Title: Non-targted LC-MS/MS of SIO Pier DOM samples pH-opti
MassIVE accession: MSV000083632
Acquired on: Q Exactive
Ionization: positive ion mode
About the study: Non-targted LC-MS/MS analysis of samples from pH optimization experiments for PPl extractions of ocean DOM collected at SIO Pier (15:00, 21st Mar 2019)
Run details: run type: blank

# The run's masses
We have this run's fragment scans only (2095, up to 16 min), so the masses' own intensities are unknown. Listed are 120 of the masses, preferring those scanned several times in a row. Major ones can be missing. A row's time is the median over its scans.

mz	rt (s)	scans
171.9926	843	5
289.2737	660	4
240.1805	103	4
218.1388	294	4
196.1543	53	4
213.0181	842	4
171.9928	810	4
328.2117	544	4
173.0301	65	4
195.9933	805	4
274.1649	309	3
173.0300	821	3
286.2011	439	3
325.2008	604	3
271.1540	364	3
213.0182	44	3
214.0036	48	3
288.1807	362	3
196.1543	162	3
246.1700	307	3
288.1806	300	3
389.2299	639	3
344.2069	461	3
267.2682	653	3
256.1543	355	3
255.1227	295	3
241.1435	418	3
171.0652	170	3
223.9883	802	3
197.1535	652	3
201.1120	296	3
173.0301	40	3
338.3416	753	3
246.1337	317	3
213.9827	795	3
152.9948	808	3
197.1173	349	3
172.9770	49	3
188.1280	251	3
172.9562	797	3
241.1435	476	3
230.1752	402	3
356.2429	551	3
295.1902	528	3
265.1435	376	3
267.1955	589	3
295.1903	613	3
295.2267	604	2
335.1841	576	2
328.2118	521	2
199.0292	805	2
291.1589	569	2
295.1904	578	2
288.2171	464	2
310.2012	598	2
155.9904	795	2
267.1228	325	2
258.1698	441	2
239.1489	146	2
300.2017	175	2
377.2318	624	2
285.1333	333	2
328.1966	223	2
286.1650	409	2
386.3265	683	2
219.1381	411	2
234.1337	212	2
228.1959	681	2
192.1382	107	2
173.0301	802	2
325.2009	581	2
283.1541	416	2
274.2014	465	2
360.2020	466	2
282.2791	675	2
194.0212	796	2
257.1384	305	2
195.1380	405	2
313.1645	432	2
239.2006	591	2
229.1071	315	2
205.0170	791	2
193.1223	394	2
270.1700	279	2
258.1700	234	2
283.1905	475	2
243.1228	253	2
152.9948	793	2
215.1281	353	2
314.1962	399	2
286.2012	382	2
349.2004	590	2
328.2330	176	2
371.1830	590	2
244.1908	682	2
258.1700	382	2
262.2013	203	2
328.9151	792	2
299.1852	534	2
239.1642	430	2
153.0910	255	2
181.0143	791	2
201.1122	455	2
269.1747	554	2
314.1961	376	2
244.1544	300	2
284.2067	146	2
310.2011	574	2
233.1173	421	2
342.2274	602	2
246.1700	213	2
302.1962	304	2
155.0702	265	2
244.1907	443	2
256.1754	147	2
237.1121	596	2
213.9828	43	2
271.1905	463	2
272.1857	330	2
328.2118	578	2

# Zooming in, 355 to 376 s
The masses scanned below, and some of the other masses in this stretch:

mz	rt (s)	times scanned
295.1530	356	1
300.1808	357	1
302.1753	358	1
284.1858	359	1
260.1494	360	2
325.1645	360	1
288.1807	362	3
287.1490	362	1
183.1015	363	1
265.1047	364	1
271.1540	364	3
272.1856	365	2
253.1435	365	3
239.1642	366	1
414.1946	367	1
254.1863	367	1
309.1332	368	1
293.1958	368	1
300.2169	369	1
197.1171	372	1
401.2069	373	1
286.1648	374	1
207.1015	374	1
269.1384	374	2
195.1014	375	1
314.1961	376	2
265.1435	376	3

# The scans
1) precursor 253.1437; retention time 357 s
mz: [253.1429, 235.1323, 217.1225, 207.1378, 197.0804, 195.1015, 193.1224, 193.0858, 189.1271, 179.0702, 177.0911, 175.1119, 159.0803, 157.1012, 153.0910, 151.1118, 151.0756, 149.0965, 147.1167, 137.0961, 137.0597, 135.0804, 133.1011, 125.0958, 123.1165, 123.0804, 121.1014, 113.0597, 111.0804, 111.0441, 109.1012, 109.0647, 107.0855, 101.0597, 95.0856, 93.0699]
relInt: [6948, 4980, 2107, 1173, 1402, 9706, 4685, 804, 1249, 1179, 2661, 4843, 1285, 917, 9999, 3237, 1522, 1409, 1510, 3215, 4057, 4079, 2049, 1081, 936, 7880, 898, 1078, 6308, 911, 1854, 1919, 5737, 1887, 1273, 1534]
The ion is C14H21O4+. (p = 0.99).
Peak formulas, by exact mass:
  253.1429: precursor
  235.1323: C14H19O3+ loss of H2O
  217.1225: C14H17O2+ loss of 2 H2O
  207.1378: C13H19O2+ loss of CH2O2
  197.0804: C10H13O4+ loss of C4H8
  195.1015: C11H15O3+ loss of C3H6O
  193.1224: C12H17O2+ loss of C2H4O2
  193.0858: C11H13O3+ loss of C3H8O
  189.1271: C13H17O+ loss of CH2O2 + H2O
  179.0702: C10H11O3+ loss of C4H10O
  177.0911: C11H13O2+ loss of C3H8O2
  175.1119: C12H15O+ loss of C2H6O3
  159.0803: C11H11O+
  157.1012: C12H13+
  153.0910: C9H13O2+
  151.1118: C10H15O+
  151.0756: C9H11O2+
  149.0965: C10H13O+
  147.1167: C11H15+
  137.0961: C9H13O+
  137.0597: C8H9O2+
  135.0804: C9H11O+
  133.1011: C10H13+
  125.0958: C8H13O+
  123.1165: C9H15+
  121.1014: C9H13+
  113.0597: C6H9O2+
  111.0804: C7H11O+
  111.0441: C6H7O2+
  109.1012: C8H13+
  109.0647: C7H9O+
  107.0855: C8H11+
  101.0597: C5H9O2+
  95.0856: C7H11+
  93.0699: C7H9+

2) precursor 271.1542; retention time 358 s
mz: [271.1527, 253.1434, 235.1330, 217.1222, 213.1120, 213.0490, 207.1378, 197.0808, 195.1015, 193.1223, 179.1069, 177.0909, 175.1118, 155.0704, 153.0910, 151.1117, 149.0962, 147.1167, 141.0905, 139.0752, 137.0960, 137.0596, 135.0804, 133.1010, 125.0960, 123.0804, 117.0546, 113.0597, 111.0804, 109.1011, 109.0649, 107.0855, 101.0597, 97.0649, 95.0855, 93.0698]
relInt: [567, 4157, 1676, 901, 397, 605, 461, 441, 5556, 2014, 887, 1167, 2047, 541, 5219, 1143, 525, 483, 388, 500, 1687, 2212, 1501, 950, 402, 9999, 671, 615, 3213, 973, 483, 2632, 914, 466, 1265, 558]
The ion is C14H23O5+. (p = 0.93).
Peak formulas, by exact mass:
  271.1527: precursor
  253.1434: C14H21O4+ loss of H2O
  235.1330: C14H19O3+ loss of 2 H2O
  217.1222: C14H17O2+ loss of 3 H2O
  207.1378: C13H19O2+ loss of CH2O2 + H2O
  197.0808: C10H13O4+ loss of C4H10O
  195.1015: C11H15O3+ loss of C3H8O2
  193.1223: C12H17O2+ loss of C2H6O3
  179.1069: C11H15O2+ loss of C3H8O3
  177.0909: C11H13O2+
  175.1118: C12H15O+
  155.0704: C8H11O3+
  153.0910: C9H13O2+
  151.1117: C10H15O+
  149.0962: C10H13O+
  147.1167: C11H15+
  139.0752: C8H11O2+
  137.0960: C9H13O+
  137.0596: C8H9O2+
  135.0804: C9H11O+
  133.1010: C10H13+
  125.0960: C8H13O+
  117.0546: C5H9O3+
  113.0597: C6H9O2+
  111.0804: C7H11O+
  109.1011: C8H13+
  109.0649: C7H9O+
  107.0855: C8H11+
  101.0597: C5H9O2+
  97.0649: C6H9O+
  95.0855: C7H11+
  93.0698: C7H9+

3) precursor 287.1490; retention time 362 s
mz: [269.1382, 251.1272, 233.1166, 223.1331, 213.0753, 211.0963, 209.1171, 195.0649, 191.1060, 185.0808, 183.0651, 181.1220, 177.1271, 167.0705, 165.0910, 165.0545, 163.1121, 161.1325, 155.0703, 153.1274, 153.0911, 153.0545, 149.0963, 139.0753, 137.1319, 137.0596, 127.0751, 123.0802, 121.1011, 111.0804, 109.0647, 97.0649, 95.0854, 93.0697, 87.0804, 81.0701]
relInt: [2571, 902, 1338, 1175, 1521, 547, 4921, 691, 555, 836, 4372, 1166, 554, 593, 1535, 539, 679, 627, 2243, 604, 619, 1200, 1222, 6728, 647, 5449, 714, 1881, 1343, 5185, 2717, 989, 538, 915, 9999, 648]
Ion C14H23O6+, likely [M+H]+ of C14H22O6; structure open. (p = 0.91).
Structure candidates for C14H22O6 [M+H]+, most likely first:
  CCC(C)(C(=O)CC1C(=O)OC(C)(O)C1C)C(=O)OC: 0.20
  Botcinin H, CC(=O)OC1C(C)C(=O)OC2C(C)C(O)C(C)OC12C: 0.05
  CC1C(=O)OC2(C)OC1C1(C)OC2(C)C(O)C(C)C1O (in silico): 0.04
  Spicifernin, CCC(C)(C(=O)CC(C(=O)O)C(C)C(C)=O)C(=O)OC: 0.04
  other: 0.67
Peak formulas, by exact mass:
  269.1382: C14H21O5+ loss of H2O
  251.1272: C14H19O4+ loss of 2 H2O
  233.1166: C14H17O3+ loss of 3 H2O
  223.1331: C13H19O3+ loss of CH2O2 + H2O
  213.0753: C10H13O5+ loss of C4H10O
  211.0963: C11H15O4+ loss of C3H8O2
  209.1171: C12H17O3+ loss of C2H6O3
  191.1060: C12H15O2+
  185.0808: C9H13O4+
  183.0651: C9H11O4+
  181.1220: C11H17O2+
  177.1271: C12H17O+
  167.0705: C9H11O3+
  165.0910: C10H13O2+
  163.1121: C11H15O+
  161.1325: C12H17+
  155.0703: C8H11O3+
  153.1274: C10H17O+
  153.0911: C9H13O2+
  153.0545: C8H9O3+
  149.0963: C10H13O+
  139.0753: C8H11O2+
  137.1319: C10H17+
  137.0596: C8H9O2+
  127.0751: C7H11O2+
  121.1011: C9H13+
  111.0804: C7H11O+
  109.0647: C7H9O+
  97.0649: C6H9O+
  95.0854: C7H11+
  93.0697: C7H9+
  87.0804: C5H11O+
  81.0701: C6H9+

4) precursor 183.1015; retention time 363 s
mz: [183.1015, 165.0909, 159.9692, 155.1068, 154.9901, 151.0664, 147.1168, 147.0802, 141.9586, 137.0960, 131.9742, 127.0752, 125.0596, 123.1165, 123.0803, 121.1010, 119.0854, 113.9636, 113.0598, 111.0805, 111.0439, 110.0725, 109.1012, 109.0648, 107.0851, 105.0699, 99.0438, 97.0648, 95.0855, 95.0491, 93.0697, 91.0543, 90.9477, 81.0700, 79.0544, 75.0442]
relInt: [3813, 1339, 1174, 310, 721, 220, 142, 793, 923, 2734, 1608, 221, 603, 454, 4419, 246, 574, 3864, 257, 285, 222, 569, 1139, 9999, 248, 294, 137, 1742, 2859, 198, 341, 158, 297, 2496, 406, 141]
The ion is C10H15O3+. (p = 0.99).
Peak formulas, by exact mass:
  183.1015: precursor
  165.0909: C10H13O2+ loss of H2O
  147.0802: C10H11O+ loss of 2 H2O
  137.0960: C9H13O+ loss of CH2O2
  125.0596: C7H9O2+ loss of C3H6O
  119.0854: C9H11+ loss of CH2O2 + H2O
  109.1012: C8H13+ loss of C2H2O3
  109.0648: C7H9O+ loss of C3H6O2
  97.0648: C6H9O+ loss of C4H6O2
  95.0855: C7H11+ loss of C3H4O3
  81.0700: C6H9+
  79.0544: C6H7+

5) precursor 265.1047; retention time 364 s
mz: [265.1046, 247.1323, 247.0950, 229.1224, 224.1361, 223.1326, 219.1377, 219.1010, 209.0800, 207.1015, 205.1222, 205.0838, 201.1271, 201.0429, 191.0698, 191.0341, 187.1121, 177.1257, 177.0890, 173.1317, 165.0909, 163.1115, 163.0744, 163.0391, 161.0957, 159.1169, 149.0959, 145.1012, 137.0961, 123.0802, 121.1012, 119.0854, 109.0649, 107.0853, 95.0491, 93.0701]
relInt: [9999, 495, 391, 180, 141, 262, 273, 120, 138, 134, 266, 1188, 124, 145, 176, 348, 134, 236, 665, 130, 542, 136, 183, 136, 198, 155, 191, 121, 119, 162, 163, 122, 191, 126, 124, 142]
Ion C12H18NaO5+, likely [M+Na]+ of C12H18O5; structure open. (p = 0.94).
Peak formulas, by exact mass:
  265.1046: precursor
  209.0800: C11H13O4+
  207.1015: C12H15O3+
  205.0838: C10H14NaO3+ loss of C2H4O2
  191.0698: C11H11O3+
  177.1257: C10H18NaO+ loss of C2O4
  177.0890: C9H14NaO2+ loss of C3H4O3
  165.0909: C10H13O2+
  163.1115: C11H15O+
  163.0744: C10H11O2+
  163.0391: C9H7O3+
  161.0957: C11H13O+
  149.0959: C10H13O+
  145.1012: C11H13+
  137.0961: C9H13O+
  121.1012: C9H13+
  119.0854: C9H11+
  109.0649: C7H9O+
  107.0853: C8H11+
  95.0491: C6H7O+
  93.0701: C7H9+

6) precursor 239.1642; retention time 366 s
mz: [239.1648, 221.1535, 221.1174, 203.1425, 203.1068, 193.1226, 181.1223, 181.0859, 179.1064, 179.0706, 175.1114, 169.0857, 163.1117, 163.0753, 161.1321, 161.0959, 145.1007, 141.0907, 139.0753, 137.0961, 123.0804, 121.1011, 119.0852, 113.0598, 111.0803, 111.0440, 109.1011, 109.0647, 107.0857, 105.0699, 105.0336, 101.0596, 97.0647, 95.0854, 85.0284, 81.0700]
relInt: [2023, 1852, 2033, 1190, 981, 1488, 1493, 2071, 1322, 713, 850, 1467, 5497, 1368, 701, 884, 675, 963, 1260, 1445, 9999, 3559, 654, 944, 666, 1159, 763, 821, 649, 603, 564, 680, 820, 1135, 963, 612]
The ion is C14H23O3+. (p = 1.00).
Peak formulas, by exact mass:
  239.1648: precursor
  221.1535: C14H21O2+ loss of H2O
  203.1425: C14H19O+ loss of 2 H2O
  193.1226: C12H17O2+ loss of C2H6O
  181.1223: C11H17O2+ loss of C3H6O
  181.0859: C10H13O3+ loss of C4H10
  179.1064: C11H15O2+ loss of C3H8O
  175.1114: C12H15O+
  169.0857: C9H13O3+ loss of C5H10
  163.1117: C11H15O+ loss of C3H8O2
  161.1321: C12H17+ loss of C2H6O3
  161.0959: C11H13O+
  145.1007: C11H13+
  141.0907: C8H13O2+ loss of C6H10O
  139.0753: C8H11O2+
  137.0961: C9H13O+
  121.1011: C9H13+
  119.0852: C9H11+
  113.0598: C6H9O2+
  111.0803: C7H11O+
  111.0440: C6H7O2+
  109.1011: C8H13+
  109.0647: C7H9O+
  107.0857: C8H11+
  105.0699: C8H9+
  105.0336: C7H5O+
  101.0596: C5H9O2+
  97.0647: C6H9O+
  95.0854: C7H11+
  85.0284: C4H5O2+
  81.0700: C6H9+

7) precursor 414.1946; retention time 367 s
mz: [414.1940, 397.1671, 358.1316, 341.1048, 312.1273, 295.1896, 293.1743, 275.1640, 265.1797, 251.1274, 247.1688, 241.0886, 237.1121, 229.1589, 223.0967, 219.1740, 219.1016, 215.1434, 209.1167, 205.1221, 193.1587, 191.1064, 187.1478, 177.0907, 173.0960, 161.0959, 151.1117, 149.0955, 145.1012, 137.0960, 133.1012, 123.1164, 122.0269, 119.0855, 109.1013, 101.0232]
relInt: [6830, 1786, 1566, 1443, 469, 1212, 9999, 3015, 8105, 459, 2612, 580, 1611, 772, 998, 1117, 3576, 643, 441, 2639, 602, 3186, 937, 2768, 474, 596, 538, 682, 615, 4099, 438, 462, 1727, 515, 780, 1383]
Ion formula probably C20H32NO6S+. (p = 0.84).
Peak formulas, by exact mass:
  414.1940: precursor
  397.1671: C20H29O6S+ loss of NH3
  358.1316: C16H24NO6S+ loss of C4H8
  341.1048: C16H21O6S+ loss of C4H11N
  295.1896: C17H27O4+
  293.1743: C17H25O4+
  275.1640: C17H23O3+
  265.1797: C16H25O3+
  251.1274: C14H19O4+
  247.1688: C16H23O2+
  241.0886: C12H17O3S+
  237.1121: C13H17O4+
  229.1589: C16H21O+
  223.0967: C12H15O4+
  219.1740: C15H23O+
  219.1016: C13H15O3+
  215.1434: C15H19O+
  209.1167: C12H17O3+
  205.1221: C13H17O2+
  193.1587: C13H21O+
  191.1064: C12H15O2+
  187.1478: C14H19+
  177.0907: C11H13O2+
  173.0960: C12H13O+
  161.0959: C11H13O+
  151.1117: C10H15O+
  149.0955: C10H13O+
  145.1012: C11H13+
  137.0960: C9H13O+
  133.1012: C10H13+
  123.1164: C9H15+
  122.0269: C3H8NO2S+
  119.0855: C9H11+
  109.1013: C8H13+
  101.0232: C4H5O3+

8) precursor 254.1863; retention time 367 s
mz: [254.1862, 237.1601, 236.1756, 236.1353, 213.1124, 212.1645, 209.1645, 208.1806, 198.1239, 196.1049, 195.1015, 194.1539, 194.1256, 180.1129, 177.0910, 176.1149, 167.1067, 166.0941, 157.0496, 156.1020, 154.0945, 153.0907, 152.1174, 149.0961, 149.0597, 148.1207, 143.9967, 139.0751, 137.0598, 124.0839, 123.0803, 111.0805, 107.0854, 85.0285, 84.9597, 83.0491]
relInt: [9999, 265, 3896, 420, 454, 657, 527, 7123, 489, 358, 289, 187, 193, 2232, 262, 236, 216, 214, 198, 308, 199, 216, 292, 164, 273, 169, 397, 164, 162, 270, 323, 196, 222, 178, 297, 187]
Ion C13H24N3O2+, likely [M+H]+ of C13H23N3O2; structure open. (p = 0.84).
Peak formulas, by exact mass:
  254.1862: precursor
  236.1756: C13H22N3O+ loss of H2O
  212.1645: C12H22NO2+ loss of CH2N2
  209.1645: C12H21N2O+ loss of CH3NO
  208.1806: C12H22N3+ loss of CH2O2
  198.1239: C9H16N3O2+ loss of C4H8
  180.1129: C9H14N3O+ loss of C4H10O
  156.1020: C8H14NO2+ loss of C5H10N2
  152.1174: C8H14N3+

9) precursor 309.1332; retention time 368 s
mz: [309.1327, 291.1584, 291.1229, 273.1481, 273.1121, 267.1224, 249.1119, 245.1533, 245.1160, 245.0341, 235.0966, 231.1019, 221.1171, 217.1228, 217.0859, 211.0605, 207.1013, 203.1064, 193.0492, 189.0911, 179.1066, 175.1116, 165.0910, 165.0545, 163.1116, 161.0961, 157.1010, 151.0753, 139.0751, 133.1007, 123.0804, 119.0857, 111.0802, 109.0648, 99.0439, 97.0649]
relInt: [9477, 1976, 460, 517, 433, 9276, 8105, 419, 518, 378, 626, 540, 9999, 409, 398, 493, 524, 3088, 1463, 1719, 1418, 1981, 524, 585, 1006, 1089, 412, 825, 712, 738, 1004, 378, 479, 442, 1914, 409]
Ion C16H21O6+, likely [M+H]+ of C16H20O6; structure open. (p = 0.83).
Peak formulas, by exact mass:
  309.1327: precursor
  291.1229: C16H19O5+ loss of H2O
  273.1121: C16H17O4+ loss of 2 H2O
  267.1224: C14H19O5+ loss of C2H2O
  249.1119: C14H17O4+ loss of C2H4O2
  235.0966: C13H15O4+ loss of C3H6O2
  231.1019: C14H15O3+ loss of C2H6O3
  221.1171: C13H17O3+ loss of C3H4O3
  217.1228: C14H17O2+ loss of C2H4O4
  211.0605: C10H11O5+ loss of C6H10O
  207.1013: C12H15O3+
  203.1064: C13H15O2+
  193.0492: C10H9O4+
  189.0911: C12H13O2+
  179.1066: C11H15O2+
  175.1116: C12H15O+
  165.0910: C10H13O2+
  165.0545: C9H9O3+
  163.1116: C11H15O+
  161.0961: C11H13O+
  157.1010: C12H13+
  151.0753: C9H11O2+
  139.0751: C8H11O2+
  133.1007: C10H13+
  111.0802: C7H11O+
  109.0648: C7H9O+
  99.0439: C5H7O2+
  97.0649: C6H9O+

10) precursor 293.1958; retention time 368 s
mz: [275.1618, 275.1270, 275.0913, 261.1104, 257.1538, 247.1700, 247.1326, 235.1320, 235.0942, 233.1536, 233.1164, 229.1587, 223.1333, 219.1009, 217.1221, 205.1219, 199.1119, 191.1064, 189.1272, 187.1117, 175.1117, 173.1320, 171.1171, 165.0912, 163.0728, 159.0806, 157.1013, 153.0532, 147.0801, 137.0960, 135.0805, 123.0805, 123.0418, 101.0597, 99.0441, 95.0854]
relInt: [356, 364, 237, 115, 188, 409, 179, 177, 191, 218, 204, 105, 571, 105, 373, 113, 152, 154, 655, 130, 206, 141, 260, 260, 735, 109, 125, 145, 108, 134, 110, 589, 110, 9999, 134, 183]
Low-mass fragments fit 101.0597 C5H9O2+. Formula candidates: C14H29O6+, score 0.50. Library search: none.

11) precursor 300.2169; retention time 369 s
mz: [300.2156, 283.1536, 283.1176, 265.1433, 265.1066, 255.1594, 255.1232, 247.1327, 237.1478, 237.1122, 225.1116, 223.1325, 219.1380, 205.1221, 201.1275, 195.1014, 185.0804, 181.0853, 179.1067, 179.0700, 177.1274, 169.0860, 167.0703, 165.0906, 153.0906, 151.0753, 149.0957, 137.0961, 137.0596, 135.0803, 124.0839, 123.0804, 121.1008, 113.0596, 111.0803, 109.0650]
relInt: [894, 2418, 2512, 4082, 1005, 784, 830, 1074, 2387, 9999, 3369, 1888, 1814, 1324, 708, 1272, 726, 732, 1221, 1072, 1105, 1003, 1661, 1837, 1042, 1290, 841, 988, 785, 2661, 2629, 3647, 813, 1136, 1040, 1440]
Ion C16H30NO4+, likely [M+NH4]+ of C16H26O4; structure open. Much of the strong signal is not assigned to this ion.

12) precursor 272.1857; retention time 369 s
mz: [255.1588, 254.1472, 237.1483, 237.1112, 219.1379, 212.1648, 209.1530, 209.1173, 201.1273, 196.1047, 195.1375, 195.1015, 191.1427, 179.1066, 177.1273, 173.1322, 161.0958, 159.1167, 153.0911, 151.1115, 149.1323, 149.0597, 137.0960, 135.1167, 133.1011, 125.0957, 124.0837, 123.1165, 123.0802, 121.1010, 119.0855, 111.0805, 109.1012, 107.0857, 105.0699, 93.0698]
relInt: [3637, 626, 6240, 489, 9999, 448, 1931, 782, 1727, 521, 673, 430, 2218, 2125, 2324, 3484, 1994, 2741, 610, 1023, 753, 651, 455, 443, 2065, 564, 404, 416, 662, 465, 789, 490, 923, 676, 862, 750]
Ion C14H26NO4+, likely [M+NH4]+ of C14H22O4; structure open. (p = 0.96).
Peak formulas, by exact mass:
  255.1588: C14H23O4+ loss of NH3
  237.1483: C14H21O3+ loss of H2O + NH3
  219.1379: C14H19O2+ loss of 2 H2O + NH3
  212.1648: C12H22NO2+ loss of C2H4O2
  209.1530: C13H21O2+ loss of CH5NO2
  209.1173: C12H17O3+
  201.1273: C14H17O+
  195.1375: C12H19O2+ loss of C2H7NO2
  195.1015: C11H15O3+
  191.1427: C13H19O+
  179.1066: C11H15O2+
  177.1273: C12H17O+
  173.1322: C13H17+
  161.0958: C11H13O+
  159.1167: C12H15+
  153.0911: C9H13O2+
  151.1115: C10H15O+
  149.1323: C11H17+
  149.0597: C9H9O2+
  137.0960: C9H13O+
  135.1167: C10H15+
  133.1011: C10H13+
  125.0957: C8H13O+
  123.1165: C9H15+
  121.1010: C9H13+
  119.0855: C9H11+
  111.0805: C7H11O+
  109.1012: C8H13+
  107.0857: C8H11+
  105.0699: C8H9+
  93.0698: C7H9+

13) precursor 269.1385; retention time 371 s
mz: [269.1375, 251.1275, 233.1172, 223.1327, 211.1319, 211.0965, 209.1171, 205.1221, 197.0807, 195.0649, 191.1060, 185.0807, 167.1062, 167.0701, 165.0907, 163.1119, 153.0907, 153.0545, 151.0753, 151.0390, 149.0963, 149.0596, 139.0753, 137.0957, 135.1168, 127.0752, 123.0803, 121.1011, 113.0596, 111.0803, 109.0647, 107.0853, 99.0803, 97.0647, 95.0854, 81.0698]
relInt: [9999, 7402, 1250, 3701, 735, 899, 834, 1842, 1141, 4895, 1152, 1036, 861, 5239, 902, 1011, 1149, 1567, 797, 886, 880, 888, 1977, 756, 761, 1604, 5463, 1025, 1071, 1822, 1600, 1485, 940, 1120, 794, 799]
The ion is C14H21O5+. (p = 1.00).
Peak formulas, by exact mass:
  269.1375: precursor
  251.1275: C14H19O4+ loss of H2O
  233.1172: C14H17O3+ loss of 2 H2O
  223.1327: C13H19O3+ loss of CH2O2
  211.1319: C12H19O3+ loss of C2H2O2
  211.0965: C11H15O4+ loss of C3H6O
  209.1171: C12H17O3+ loss of C2H4O2
  205.1221: C13H17O2+ loss of CH2O2 + H2O
  197.0807: C10H13O4+ loss of C4H8O
  195.0649: C10H11O4+ loss of C4H10O
  191.1060: C12H15O2+ loss of C2H6O3
  185.0807: C9H13O4+ loss of C5H8O
  167.1062: C10H15O2+
  167.0701: C9H11O3+
  165.0907: C10H13O2+
  163.1119: C11H15O+
  153.0907: C9H13O2+
  153.0545: C8H9O3+
  151.0753: C9H11O2+
  151.0390: C8H7O3+
  149.0963: C10H13O+
  149.0596: C9H9O2+
  139.0753: C8H11O2+
  137.0957: C9H13O+
  135.1168: C10H15+
  127.0752: C7H11O2+
  121.1011: C9H13+
  113.0596: C6H9O2+
  111.0803: C7H11O+
  109.0647: C7H9O+
  107.0853: C8H11+
  99.0803: C6H11O+
  97.0647: C6H9O+
  95.0854: C7H11+
  81.0698: C6H9+

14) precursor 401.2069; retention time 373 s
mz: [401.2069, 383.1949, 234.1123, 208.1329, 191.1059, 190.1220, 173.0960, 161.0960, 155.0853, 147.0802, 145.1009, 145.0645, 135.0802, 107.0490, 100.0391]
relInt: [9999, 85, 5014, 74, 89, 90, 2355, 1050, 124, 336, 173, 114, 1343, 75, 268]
Ion C22H29N2O5+, likely [M+H]+ of C22H28N2O5; structure open. (p = 0.88).
Structure candidates for C22H28N2O5 [M+H]+, most likely first:
  CC(Cc1ccc(OCC2CNC(=O)O2)cc1)NCC(O)COc1ccccc1 (in silico): 0.20
  other: 0.80
Peak formulas, by exact mass:
  401.2069: precursor
  234.1123: C13H16NO3+
  173.0960: C12H13O+
  161.0960: C11H13O+
  147.0802: C10H11O+
  135.0802: C9H11O+
  100.0391: C4H6NO2+

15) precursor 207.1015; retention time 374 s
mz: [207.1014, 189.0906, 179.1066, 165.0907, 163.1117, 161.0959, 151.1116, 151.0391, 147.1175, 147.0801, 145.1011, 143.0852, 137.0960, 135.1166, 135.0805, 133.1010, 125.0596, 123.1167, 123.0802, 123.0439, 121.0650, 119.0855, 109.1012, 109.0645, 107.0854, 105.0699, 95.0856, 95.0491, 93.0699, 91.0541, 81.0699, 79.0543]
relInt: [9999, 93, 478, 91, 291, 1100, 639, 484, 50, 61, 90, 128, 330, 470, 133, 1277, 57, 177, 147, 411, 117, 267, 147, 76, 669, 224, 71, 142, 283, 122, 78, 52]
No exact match. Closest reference: 2-(hydroxymethyl)benzoic acid, O=C(O)c1ccccc1CO ([M+H]+ 153.0546), shifted by +54.0470 (+C4H6). Likely C12H14O3, observed as [M+H]+. The link is tentative.
Peak formulas, by exact mass:
  207.1014: precursor
  189.0906: C12H13O2+ loss of H2O
  179.1066: C11H15O2+ loss of CO
  165.0907: C10H13O2+ loss of C2H2O
  161.0959: C11H13O+ loss of CH2O2
  151.1116: C10H15O+ loss of C2O2
  147.0801: C10H11O+ loss of C2H4O2
  145.1011: C11H13+ loss of CH2O3
  137.0960: C9H13O+ loss of C3H2O2
  135.1166: C10H15+ loss of C2O3
  135.0805: C9H11O+ loss of C3H4O2
  133.1010: C10H13+ loss of C2H2O3
  125.0596: C7H9O2+ loss of C5H6O
  123.1167: C9H15+ loss of C3O3
  123.0439: C7H7O2+ loss of C5H8O
  119.0855: C9H11+ loss of C3H4O3
  109.1012: C8H13+ loss of C4H2O3
  109.0645: C7H9O+ loss of C5H6O2
  107.0854: C8H11+
  95.0856: C7H11+
  95.0491: C6H7O+
  93.0699: C7H9+
  91.0541: C7H7+
  81.0699: C6H9+
  79.0543: C6H7+

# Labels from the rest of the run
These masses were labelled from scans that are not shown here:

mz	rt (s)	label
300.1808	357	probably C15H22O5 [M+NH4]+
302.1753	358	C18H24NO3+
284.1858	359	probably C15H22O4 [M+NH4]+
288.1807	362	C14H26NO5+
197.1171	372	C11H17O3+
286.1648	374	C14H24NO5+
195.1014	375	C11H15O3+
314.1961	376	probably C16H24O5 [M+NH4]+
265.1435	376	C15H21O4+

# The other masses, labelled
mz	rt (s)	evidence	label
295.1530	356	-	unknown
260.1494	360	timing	probably [M+NH4]+ of the molecule that gives 265.1047 (C12H18O5)
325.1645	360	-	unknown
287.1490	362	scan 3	probably C14H22O6 [M+H]+
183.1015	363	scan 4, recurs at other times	C10H15O3+ (perhaps background, or a peak's tail)
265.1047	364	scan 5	probably C12H18O5 [M+Na]+
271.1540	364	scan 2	C14H23O5+
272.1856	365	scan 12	probably C14H22O4 [M+NH4]+
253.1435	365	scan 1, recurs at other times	C14H21O4+ (perhaps background, or a peak's tail)
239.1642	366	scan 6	C14H23O3+
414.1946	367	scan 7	tentatively C20H32NO6S+
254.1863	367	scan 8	probably C13H23N3O2 [M+H]+
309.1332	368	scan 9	probably C16H20O6 [M+H]+
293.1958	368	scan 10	unknown
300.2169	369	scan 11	probably C16H26O4 [M+NH4]+ (the spectrum may be mixed)
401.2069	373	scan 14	probably C22H28N2O5 [M+H]+
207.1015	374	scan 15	probably C12H14O3 [M+H]+
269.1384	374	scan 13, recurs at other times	C14H21O5+ (perhaps background, or a peak's tail)

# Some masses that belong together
- At 364 s, 2 masses probably come from one molecule, C12H18O5: 265.1047 [M+Na]+ and 260.1494 [M+NH4]+.